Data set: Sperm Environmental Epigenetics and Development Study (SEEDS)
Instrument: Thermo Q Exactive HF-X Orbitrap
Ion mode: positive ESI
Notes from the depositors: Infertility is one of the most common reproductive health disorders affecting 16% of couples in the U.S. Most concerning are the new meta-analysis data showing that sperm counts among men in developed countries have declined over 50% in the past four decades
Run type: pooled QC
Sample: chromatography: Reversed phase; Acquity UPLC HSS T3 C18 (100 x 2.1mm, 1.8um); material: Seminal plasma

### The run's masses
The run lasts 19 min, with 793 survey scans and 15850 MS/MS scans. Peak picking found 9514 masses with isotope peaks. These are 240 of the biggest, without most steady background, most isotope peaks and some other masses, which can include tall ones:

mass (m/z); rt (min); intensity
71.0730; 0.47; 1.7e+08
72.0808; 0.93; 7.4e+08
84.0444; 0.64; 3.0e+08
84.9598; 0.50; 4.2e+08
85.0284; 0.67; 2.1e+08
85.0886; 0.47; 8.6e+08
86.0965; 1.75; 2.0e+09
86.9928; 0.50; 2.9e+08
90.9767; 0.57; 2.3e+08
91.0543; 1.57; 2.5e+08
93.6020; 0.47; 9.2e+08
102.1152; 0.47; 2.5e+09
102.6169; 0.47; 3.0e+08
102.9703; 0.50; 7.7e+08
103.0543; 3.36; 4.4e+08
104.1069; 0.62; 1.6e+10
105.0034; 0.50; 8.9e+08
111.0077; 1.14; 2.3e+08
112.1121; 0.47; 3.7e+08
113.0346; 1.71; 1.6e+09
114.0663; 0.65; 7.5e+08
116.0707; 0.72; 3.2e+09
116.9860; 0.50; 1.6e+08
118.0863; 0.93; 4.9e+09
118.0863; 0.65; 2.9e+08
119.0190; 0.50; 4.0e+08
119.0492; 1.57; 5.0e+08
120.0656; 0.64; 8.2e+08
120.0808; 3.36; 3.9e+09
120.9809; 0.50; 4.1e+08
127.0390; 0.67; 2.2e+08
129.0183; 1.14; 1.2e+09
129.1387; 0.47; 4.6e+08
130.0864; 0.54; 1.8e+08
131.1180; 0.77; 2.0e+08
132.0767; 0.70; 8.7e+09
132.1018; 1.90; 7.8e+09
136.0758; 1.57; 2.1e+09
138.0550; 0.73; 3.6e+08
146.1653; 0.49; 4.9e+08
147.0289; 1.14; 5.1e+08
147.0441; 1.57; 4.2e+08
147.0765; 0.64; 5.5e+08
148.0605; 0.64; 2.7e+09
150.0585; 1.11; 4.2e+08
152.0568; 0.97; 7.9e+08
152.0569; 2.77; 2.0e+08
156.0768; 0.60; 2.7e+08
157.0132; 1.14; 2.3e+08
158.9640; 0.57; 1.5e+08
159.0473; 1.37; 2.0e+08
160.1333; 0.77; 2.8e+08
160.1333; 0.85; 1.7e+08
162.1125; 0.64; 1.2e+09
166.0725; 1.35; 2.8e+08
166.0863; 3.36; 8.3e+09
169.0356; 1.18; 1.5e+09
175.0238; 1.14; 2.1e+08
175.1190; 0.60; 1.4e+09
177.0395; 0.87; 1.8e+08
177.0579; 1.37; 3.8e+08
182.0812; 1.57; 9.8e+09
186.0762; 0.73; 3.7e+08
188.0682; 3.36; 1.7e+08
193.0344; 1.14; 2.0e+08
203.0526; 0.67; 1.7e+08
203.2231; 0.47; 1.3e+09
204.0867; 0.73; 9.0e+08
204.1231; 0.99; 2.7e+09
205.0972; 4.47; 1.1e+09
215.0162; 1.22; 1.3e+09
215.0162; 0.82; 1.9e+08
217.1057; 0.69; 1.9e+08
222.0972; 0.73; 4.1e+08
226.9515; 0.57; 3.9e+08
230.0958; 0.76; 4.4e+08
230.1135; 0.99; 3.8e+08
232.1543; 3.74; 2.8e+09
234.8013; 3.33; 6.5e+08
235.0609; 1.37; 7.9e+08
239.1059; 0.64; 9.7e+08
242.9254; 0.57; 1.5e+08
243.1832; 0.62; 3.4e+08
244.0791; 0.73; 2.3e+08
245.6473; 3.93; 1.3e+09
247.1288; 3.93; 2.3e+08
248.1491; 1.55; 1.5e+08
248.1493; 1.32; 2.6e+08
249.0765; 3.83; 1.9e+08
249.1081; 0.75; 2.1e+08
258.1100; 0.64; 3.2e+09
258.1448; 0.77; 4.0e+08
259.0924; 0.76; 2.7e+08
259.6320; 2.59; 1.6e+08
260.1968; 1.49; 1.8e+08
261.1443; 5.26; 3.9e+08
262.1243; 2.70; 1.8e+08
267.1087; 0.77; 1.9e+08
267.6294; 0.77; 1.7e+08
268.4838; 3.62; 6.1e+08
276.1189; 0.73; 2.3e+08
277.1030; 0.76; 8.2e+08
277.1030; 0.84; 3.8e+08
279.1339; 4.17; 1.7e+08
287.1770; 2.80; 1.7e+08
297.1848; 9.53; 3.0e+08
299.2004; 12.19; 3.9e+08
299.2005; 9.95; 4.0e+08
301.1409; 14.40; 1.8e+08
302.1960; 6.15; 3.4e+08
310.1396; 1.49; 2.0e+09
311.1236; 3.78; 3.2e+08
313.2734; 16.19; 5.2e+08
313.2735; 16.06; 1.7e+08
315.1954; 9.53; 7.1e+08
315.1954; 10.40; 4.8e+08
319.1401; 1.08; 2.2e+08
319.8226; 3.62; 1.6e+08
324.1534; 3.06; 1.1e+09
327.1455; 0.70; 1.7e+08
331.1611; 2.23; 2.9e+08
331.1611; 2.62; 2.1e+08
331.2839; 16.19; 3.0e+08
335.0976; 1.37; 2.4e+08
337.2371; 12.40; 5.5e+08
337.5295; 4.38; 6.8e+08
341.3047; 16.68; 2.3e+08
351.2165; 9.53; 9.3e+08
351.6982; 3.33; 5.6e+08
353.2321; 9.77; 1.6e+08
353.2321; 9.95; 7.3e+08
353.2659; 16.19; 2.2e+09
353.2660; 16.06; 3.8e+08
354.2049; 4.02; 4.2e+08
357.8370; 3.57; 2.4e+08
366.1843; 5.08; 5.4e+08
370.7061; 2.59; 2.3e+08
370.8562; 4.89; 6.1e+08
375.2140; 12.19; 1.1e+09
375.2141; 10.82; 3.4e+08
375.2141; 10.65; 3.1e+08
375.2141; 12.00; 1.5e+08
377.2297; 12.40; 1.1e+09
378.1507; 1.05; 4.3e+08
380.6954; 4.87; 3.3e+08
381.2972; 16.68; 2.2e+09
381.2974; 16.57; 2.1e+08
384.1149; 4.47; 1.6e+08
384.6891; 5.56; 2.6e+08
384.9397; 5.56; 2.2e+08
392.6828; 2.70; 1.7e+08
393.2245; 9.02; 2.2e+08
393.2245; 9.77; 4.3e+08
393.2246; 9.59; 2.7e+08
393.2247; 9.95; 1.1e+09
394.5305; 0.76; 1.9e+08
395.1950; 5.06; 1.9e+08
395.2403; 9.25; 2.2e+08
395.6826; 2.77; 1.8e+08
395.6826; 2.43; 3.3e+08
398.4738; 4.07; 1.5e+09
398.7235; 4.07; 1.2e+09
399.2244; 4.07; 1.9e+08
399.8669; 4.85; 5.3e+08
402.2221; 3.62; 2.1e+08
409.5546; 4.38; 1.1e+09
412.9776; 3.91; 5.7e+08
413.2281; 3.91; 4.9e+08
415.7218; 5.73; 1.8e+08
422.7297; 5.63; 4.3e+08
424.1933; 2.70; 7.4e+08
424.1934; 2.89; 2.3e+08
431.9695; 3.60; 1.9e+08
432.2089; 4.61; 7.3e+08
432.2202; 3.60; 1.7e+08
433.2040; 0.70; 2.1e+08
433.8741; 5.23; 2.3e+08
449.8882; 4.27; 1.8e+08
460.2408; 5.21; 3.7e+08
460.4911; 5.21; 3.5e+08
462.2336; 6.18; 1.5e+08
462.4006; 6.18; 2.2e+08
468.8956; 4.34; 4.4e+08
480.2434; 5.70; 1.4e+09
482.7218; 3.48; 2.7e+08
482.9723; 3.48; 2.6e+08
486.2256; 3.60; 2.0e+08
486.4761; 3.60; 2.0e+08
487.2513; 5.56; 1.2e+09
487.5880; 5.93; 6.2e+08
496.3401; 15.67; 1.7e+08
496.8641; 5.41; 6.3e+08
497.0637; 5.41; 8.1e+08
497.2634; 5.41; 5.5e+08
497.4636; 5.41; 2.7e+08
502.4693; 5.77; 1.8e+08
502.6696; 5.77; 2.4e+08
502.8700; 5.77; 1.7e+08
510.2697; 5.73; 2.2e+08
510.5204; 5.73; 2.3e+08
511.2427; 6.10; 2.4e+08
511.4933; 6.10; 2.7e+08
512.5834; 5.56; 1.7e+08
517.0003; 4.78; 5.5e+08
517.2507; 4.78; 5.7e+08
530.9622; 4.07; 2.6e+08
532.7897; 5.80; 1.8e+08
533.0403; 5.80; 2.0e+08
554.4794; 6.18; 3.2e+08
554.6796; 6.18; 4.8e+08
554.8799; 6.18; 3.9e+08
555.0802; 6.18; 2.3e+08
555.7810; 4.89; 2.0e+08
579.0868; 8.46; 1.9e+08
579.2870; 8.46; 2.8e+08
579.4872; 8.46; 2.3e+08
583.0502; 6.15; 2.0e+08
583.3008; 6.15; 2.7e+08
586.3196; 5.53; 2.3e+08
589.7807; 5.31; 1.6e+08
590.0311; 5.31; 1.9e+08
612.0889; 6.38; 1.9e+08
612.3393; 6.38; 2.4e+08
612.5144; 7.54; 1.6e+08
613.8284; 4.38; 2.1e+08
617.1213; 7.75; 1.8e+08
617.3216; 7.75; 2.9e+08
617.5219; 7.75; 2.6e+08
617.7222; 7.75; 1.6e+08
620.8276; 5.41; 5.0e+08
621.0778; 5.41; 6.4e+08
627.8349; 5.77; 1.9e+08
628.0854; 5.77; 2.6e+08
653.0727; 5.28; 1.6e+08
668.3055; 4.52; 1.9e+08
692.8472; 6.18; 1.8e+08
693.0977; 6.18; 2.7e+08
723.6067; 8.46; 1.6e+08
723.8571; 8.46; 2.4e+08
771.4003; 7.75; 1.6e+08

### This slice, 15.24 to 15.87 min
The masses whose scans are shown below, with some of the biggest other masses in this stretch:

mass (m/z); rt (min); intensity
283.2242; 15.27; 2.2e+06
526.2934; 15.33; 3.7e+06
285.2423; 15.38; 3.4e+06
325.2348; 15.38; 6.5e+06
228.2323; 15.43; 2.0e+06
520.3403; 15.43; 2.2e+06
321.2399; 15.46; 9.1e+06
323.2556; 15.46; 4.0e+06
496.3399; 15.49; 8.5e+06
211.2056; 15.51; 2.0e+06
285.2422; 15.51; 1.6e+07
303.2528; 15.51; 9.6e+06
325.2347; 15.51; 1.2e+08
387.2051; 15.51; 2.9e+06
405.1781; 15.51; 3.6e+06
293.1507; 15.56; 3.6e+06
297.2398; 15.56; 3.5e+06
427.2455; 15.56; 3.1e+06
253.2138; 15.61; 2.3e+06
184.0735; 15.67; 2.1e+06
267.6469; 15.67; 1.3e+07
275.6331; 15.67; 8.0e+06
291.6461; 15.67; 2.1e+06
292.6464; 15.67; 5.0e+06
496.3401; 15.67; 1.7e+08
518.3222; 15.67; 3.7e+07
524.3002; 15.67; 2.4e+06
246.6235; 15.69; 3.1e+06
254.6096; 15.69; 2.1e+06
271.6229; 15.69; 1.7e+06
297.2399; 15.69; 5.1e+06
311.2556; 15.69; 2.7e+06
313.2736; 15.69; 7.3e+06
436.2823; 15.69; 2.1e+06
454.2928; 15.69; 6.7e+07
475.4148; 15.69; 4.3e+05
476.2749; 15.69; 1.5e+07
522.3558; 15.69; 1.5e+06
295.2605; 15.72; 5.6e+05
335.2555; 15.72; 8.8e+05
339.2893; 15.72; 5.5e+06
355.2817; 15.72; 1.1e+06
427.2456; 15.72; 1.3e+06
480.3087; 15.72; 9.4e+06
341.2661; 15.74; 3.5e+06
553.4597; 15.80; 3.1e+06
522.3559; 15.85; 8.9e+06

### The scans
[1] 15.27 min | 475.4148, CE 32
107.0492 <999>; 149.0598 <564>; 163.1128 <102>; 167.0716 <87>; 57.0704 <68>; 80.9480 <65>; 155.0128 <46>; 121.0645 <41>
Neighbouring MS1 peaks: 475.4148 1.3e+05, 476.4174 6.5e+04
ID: [M+H]+ of C31H54O3; probably octadecyl 3-(3-tert-butyl-4-hydroxyphenyl)propanoate, CCCCCCCCCCCCCCCCCCOC(=O)CCc1ccc(O)c(C(C)(C)C)c1 or a near isomer. (p = 0.71).
Peak assignments:
  163.1128 C11H15O+
  149.0598 C9H9O2+
  121.0645 C8H9O+
  107.0492 C7H7O+
  57.0704 C4H9+

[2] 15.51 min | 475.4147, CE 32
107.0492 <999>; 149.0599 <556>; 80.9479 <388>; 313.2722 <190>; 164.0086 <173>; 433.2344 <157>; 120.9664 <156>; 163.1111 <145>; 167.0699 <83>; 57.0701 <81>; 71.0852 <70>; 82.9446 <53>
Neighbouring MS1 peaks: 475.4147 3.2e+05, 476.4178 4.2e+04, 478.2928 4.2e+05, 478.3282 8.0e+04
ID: C31H55O3+; most likely C31H54O3 as [M+H]+. No structure assigned. (p = 0.92).
Peak assignments:
  167.0699 C9H11O3+
  163.1111 C11H15O+
  149.0599 C9H9O2+
  107.0492 C7H7O+
  71.0852 C5H11+
  57.0701 C4H9+
Structure candidates for C31H54O3 [M+H]+, most likely first:
  octadecyl 3-(3-tert-butyl-4-hydroxyphenyl)propanoate, CCCCCCCCCCCCCCCCCCOC(=O)CCc1ccc(O)c(C(C)(C)C)c1, p=0.48
  none of these, p=0.52

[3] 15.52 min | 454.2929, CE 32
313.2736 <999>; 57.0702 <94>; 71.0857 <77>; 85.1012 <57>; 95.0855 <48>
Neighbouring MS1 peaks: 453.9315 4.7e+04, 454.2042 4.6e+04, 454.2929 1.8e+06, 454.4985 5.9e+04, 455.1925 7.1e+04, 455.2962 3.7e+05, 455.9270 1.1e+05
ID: lysophosphatidylethanolamine; LPE 16:0; C21H44NO7P; [M+H]+. Branching and the place of the chain on the backbone are not determined.
Peak assignments:
  313.2736 C19H37O3+
  95.0855 C7H11+
  85.1012 C6H13+
  71.0857 C5H11+
  57.0702 C4H9+

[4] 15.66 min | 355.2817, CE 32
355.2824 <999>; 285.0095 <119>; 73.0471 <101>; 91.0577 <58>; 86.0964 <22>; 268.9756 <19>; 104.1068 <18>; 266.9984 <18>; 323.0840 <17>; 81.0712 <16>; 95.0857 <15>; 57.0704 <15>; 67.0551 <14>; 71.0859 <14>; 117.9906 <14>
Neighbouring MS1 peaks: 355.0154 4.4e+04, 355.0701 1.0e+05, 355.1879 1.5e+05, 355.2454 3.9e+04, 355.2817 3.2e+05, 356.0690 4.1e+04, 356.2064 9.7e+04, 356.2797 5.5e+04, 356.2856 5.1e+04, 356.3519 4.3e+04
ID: Likely siloxane background ion. (p = 0.95) The spectrum may be mixed.

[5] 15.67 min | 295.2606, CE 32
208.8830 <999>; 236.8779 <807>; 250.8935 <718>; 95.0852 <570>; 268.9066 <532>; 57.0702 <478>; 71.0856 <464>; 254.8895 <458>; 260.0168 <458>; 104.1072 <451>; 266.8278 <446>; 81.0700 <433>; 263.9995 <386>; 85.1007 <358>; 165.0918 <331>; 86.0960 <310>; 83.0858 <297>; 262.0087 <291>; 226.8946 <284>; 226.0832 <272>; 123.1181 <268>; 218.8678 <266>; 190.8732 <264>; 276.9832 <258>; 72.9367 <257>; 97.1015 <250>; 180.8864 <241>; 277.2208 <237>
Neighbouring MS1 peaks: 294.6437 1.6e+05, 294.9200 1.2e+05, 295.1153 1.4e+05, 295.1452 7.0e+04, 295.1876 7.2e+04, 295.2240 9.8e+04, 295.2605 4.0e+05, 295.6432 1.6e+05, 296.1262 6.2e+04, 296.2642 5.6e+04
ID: Likely inorganic or metal-containing ion. This scan alone may not settle the call. (p = 0.78) The spectrum may be mixed.

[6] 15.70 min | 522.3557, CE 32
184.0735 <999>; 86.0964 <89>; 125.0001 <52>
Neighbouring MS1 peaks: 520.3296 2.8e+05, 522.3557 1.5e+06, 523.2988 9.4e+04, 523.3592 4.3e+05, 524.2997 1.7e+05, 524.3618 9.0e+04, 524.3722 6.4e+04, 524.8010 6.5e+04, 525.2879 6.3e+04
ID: [M+H]+ of LPC 18:1, C26H52NO7P (rule-based lipid annotation).
Peak assignments:
  184.0735 C5H15NO4P+
  125.0001 C2H6O4P+
  86.0964 C5H12N+

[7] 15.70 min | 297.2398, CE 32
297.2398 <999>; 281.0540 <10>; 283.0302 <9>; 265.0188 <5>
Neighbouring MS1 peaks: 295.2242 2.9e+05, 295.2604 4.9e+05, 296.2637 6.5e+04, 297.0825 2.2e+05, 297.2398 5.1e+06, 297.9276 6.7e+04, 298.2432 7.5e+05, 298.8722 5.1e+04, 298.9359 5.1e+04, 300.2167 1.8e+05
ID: Likely siloxane background ion. This scan alone may not settle the call. (p = 0.93)

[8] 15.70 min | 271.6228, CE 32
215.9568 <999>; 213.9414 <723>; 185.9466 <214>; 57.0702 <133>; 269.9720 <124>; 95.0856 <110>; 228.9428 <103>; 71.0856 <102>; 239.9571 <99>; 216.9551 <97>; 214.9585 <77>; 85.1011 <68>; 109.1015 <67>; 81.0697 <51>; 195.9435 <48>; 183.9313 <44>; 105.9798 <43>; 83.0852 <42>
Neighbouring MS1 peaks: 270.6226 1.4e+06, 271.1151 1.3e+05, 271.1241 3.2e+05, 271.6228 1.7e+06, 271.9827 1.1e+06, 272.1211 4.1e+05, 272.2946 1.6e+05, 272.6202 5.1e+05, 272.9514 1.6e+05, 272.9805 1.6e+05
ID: Likely inorganic or metal-containing ion. (p = 0.65) The spectrum may be mixed.

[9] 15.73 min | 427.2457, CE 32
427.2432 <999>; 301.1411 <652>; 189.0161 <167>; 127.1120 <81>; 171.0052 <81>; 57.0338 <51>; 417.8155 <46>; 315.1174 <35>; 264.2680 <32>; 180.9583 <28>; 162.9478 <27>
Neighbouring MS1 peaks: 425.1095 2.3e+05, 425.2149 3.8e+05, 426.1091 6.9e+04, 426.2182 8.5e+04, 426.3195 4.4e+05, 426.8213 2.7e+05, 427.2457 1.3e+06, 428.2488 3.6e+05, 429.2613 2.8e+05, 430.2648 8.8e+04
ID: By mass alone: 127.1120 C8H15O+, 57.0338 C3H5O+. Ranked ion formulas (unconfirmed): C24H36NaO5+ 0.49.

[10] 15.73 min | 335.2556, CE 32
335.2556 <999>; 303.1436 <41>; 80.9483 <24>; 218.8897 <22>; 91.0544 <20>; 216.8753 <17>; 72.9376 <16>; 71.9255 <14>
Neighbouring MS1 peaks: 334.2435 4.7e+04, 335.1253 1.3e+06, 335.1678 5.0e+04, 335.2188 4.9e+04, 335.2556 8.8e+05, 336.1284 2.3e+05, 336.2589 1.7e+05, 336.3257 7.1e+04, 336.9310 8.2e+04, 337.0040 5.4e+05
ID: Ion formula probably C19H36NaO3+. Another ion of the same compound would help confirm this. The spectrum may be mixed.

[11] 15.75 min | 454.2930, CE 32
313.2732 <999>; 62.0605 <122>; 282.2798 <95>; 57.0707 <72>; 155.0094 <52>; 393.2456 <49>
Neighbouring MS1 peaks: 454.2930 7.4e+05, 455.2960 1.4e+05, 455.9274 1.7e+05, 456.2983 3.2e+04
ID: lysophosphatidylethanolamine; LPE 16:0; C21H44NO7P; [M+H]+. The spectrum gives chain length, not branching or attachment site.
Peak assignments:
  313.2732 C19H37O3+
  282.2798 C18H36NO+
  62.0605 C2H8NO+
  57.0707 C4H9+

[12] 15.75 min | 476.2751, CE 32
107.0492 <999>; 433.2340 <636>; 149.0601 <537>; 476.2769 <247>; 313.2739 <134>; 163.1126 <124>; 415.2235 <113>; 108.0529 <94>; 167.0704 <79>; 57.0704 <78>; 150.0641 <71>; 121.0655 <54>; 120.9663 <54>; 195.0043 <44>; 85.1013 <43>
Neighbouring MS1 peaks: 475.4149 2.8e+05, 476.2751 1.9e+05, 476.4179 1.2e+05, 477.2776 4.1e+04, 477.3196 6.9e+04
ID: This mass peaks at the same time as that of scan 3, and together they fit one molecule, C21H44NO7P, as [M+H]+ there and [M+Na]+ here. Likely the lipid LPE 16:0 (C21H44NO7P, [M+Na]+). (p = 0.73).
Peak assignments:
  476.2769 C21H44NNaO7P+ precursor
  433.2340 C19H39NaO7P+
  415.2235 C19H37NaO6P+
  313.2739 C19H37O3+
  167.0704 C9H11O3+
  163.1126 C11H15O+
  149.0601 C9H9O2+
  121.0655 C8H9O+
  107.0492 C7H7O+
  85.1013 C6H13+
  57.0704 C4H9+

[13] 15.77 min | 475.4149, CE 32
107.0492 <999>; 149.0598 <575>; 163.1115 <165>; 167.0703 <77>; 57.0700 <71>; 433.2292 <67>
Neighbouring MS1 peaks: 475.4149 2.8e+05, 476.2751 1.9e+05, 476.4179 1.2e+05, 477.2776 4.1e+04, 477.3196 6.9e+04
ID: [M+H]+ of C31H54O3; probably octadecyl 3-(3-tert-butyl-4-hydroxyphenyl)propanoate, CCCCCCCCCCCCCCCCCCOC(=O)CCc1ccc(O)c(C(C)(C)C)c1 or a near isomer. (p = 0.71). Likely class: Fatty Acyls.
Peak assignments:
  167.0703 C9H11O3+
  163.1115 C11H15O+
  149.0598 C9H9O2+
  107.0492 C7H7O+
  57.0700 C4H9+

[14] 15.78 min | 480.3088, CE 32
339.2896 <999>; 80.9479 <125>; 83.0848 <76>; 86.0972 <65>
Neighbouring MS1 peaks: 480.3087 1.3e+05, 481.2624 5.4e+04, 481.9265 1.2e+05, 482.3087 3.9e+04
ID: Composition C23H47NO7P+; not identified further. (p = 0.99).
Peak assignments:
  339.2896 C21H39O3+
  86.0972 C5H12N+
  83.0848 C6H11+

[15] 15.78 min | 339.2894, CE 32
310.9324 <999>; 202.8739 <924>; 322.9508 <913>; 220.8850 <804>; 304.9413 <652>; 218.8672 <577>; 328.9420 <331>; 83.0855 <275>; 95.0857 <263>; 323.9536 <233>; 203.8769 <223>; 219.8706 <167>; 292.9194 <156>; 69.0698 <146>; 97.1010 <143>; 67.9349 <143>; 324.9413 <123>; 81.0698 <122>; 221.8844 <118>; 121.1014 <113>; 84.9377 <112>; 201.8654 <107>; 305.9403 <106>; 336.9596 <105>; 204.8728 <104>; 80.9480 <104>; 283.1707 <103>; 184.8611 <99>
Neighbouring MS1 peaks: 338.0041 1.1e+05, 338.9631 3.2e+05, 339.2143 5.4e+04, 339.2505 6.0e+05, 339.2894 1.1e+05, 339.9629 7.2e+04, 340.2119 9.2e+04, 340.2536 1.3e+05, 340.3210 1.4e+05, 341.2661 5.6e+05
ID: Elutes with scan 14, which has this ion among its fragments, so it may be a piece broken off in the ion source. Going by this scan only: Ion formula probably C21H39O3+. Possibly formed in the source. Much of the strong signal is not assigned to this ion. The spectrum may be mixed.

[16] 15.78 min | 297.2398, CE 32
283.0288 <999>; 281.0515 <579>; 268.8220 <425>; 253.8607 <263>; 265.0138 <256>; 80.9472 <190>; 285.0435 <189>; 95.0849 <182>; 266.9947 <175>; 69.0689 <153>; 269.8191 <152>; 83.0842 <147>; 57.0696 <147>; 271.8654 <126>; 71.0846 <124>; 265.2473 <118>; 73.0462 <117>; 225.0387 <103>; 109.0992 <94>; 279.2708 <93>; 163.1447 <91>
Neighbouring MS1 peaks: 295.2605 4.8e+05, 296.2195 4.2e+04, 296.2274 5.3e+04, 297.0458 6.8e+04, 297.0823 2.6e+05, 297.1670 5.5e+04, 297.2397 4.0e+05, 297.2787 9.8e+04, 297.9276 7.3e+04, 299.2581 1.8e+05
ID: By mass alone: 163.1447 C7H19N2O2+, 57.0696 C4H9+. The spectrum may be mixed.

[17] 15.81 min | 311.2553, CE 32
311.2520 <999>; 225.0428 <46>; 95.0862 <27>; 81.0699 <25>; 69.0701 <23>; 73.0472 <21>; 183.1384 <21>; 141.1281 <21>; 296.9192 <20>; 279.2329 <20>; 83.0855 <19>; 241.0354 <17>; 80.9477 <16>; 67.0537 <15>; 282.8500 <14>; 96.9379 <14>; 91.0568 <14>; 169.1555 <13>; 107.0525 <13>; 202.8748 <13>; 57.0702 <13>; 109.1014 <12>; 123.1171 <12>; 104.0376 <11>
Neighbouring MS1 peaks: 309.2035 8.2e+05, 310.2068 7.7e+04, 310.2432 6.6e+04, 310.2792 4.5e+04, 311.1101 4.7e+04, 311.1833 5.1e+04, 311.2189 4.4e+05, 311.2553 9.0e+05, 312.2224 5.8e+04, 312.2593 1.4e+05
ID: By mass alone: 109.1014 C8H13+, 83.0855 C6H11+, 81.0699 C6H9+, 69.0701 C5H9+, 67.0537 C5H7+, 57.0702 C4H9+.

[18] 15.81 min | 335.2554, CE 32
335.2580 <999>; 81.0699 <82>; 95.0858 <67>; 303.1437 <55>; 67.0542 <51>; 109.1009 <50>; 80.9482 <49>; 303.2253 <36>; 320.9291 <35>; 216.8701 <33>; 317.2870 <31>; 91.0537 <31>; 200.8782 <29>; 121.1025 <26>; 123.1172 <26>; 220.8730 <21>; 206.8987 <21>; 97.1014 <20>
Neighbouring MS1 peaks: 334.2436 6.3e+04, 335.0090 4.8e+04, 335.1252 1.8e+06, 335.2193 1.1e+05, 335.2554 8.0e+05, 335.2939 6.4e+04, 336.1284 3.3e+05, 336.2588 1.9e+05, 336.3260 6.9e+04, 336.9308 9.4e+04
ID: Ion formula probably C21H35O3+. The spectrum may be mixed.

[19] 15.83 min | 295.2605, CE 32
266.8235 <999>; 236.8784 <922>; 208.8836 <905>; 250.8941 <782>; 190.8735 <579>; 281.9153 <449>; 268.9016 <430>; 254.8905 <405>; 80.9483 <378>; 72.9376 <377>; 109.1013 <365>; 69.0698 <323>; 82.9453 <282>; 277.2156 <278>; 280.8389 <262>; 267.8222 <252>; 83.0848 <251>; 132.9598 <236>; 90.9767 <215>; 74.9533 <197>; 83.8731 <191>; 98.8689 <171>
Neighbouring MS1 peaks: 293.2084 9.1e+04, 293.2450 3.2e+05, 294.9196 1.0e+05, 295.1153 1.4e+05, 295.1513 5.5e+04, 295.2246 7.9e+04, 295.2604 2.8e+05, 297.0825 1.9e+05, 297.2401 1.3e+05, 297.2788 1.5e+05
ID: Likely inorganic or metal-containing ion. (p = 0.80) The spectrum may be mixed.

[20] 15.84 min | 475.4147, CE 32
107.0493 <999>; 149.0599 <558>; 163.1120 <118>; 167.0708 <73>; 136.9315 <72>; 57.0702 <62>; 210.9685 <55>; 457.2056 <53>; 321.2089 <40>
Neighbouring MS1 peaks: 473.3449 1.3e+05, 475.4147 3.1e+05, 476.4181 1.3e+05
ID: [M+H]+ of C31H54O3; probably octadecyl 3-(3-tert-butyl-4-hydroxyphenyl)propanoate, CCCCCCCCCCCCCCCCCCOC(=O)CCc1ccc(O)c(C(C)(C)C)c1 or a near isomer. (p = 0.71).
Peak assignments:
  167.0708 C9H11O3+
  163.1120 C11H15O+
  149.0599 C9H9O2+
  107.0493 C7H7O+
  57.0702 C4H9+

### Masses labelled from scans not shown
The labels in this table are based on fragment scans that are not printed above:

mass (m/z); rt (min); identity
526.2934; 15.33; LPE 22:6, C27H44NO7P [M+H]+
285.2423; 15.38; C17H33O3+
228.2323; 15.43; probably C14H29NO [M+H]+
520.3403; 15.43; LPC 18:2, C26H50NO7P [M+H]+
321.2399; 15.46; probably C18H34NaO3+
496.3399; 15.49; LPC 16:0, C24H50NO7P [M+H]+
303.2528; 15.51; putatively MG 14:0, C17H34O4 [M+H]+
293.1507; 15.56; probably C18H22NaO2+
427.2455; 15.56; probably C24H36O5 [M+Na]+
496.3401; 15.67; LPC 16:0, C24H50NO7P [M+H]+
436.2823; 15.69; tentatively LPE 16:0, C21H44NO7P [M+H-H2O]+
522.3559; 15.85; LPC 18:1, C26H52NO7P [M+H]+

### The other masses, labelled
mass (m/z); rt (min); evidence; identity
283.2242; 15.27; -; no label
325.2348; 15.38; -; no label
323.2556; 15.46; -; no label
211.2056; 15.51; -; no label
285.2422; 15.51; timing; probably [M+H-H2O]+ of the molecule that gives 303.2528 (putatively MG 14:0)
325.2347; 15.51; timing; probably [M+Na]+ of the molecule that gives 303.2528 (putatively MG 14:0)
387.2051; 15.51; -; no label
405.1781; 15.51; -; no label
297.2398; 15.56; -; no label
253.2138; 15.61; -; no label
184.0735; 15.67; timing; probably an in-source fragment of the molecule that gives 522.3558 (LPC 18:1)
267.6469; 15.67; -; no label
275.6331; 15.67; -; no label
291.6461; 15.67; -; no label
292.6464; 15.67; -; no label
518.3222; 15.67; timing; probably [M+Na]+ of the molecule that gives 496.3401 (LPC 16:0)
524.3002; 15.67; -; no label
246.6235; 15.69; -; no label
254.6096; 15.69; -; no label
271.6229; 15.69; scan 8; probably an inorganic or metal-containing ion
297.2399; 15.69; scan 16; no label
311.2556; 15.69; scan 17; no label
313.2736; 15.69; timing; probably an in-source fragment of the molecule that gives 454.2928 (LPE 16:0)
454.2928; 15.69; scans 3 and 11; LPE 16:0, C21H44NO7P [M+H]+
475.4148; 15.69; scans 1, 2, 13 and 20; likely octadecyl 3-(3-tert-butyl-4-hydroxyphenyl)propanoate or an isomer, C31H54O3 [M+H]+, usually a lab contaminant
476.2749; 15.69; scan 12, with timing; probably [M+Na]+ of the molecule that gives 454.2928 (LPE 16:0)
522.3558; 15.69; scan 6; LPC 18:1, C26H52NO7P [M+H]+
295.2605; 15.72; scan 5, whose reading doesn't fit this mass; no label
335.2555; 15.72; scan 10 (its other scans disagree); tentatively C19H36NaO3+ (the spectrum may be mixed)
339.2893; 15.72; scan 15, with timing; C21H39O3+, probably an in-source fragment of the molecule that gives 480.3087 (C23H47NO7P+)
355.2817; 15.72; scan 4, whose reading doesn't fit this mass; no label
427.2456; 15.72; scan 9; no label
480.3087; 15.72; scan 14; C23H47NO7P+
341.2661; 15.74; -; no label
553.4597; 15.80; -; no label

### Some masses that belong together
- At 15.51 min, 3 masses probably come from one molecule, putatively MG 14:0 (C17H34O4): 303.2528 [M+H]+, 325.2347 [M+Na]+ and 285.2422 [M+H-H2O]+.
- At 15.67 min, 2 masses probably come from one molecule, LPC 16:0 (C24H50NO7P): 496.3401 [M+H]+ and 518.3222 [M+Na]+.
- At 15.69 min, 3 masses probably come from one molecule, LPE 16:0 (C21H44NO7P): 454.2928 [M+H]+, 476.2749 [M+Na]+ and 313.2736 fragment.
- At 15.69 min, 2 masses probably come from one molecule, LPC 18:1 (C26H52NO7P): 522.3558 [M+H]+ and 184.0735 fragment.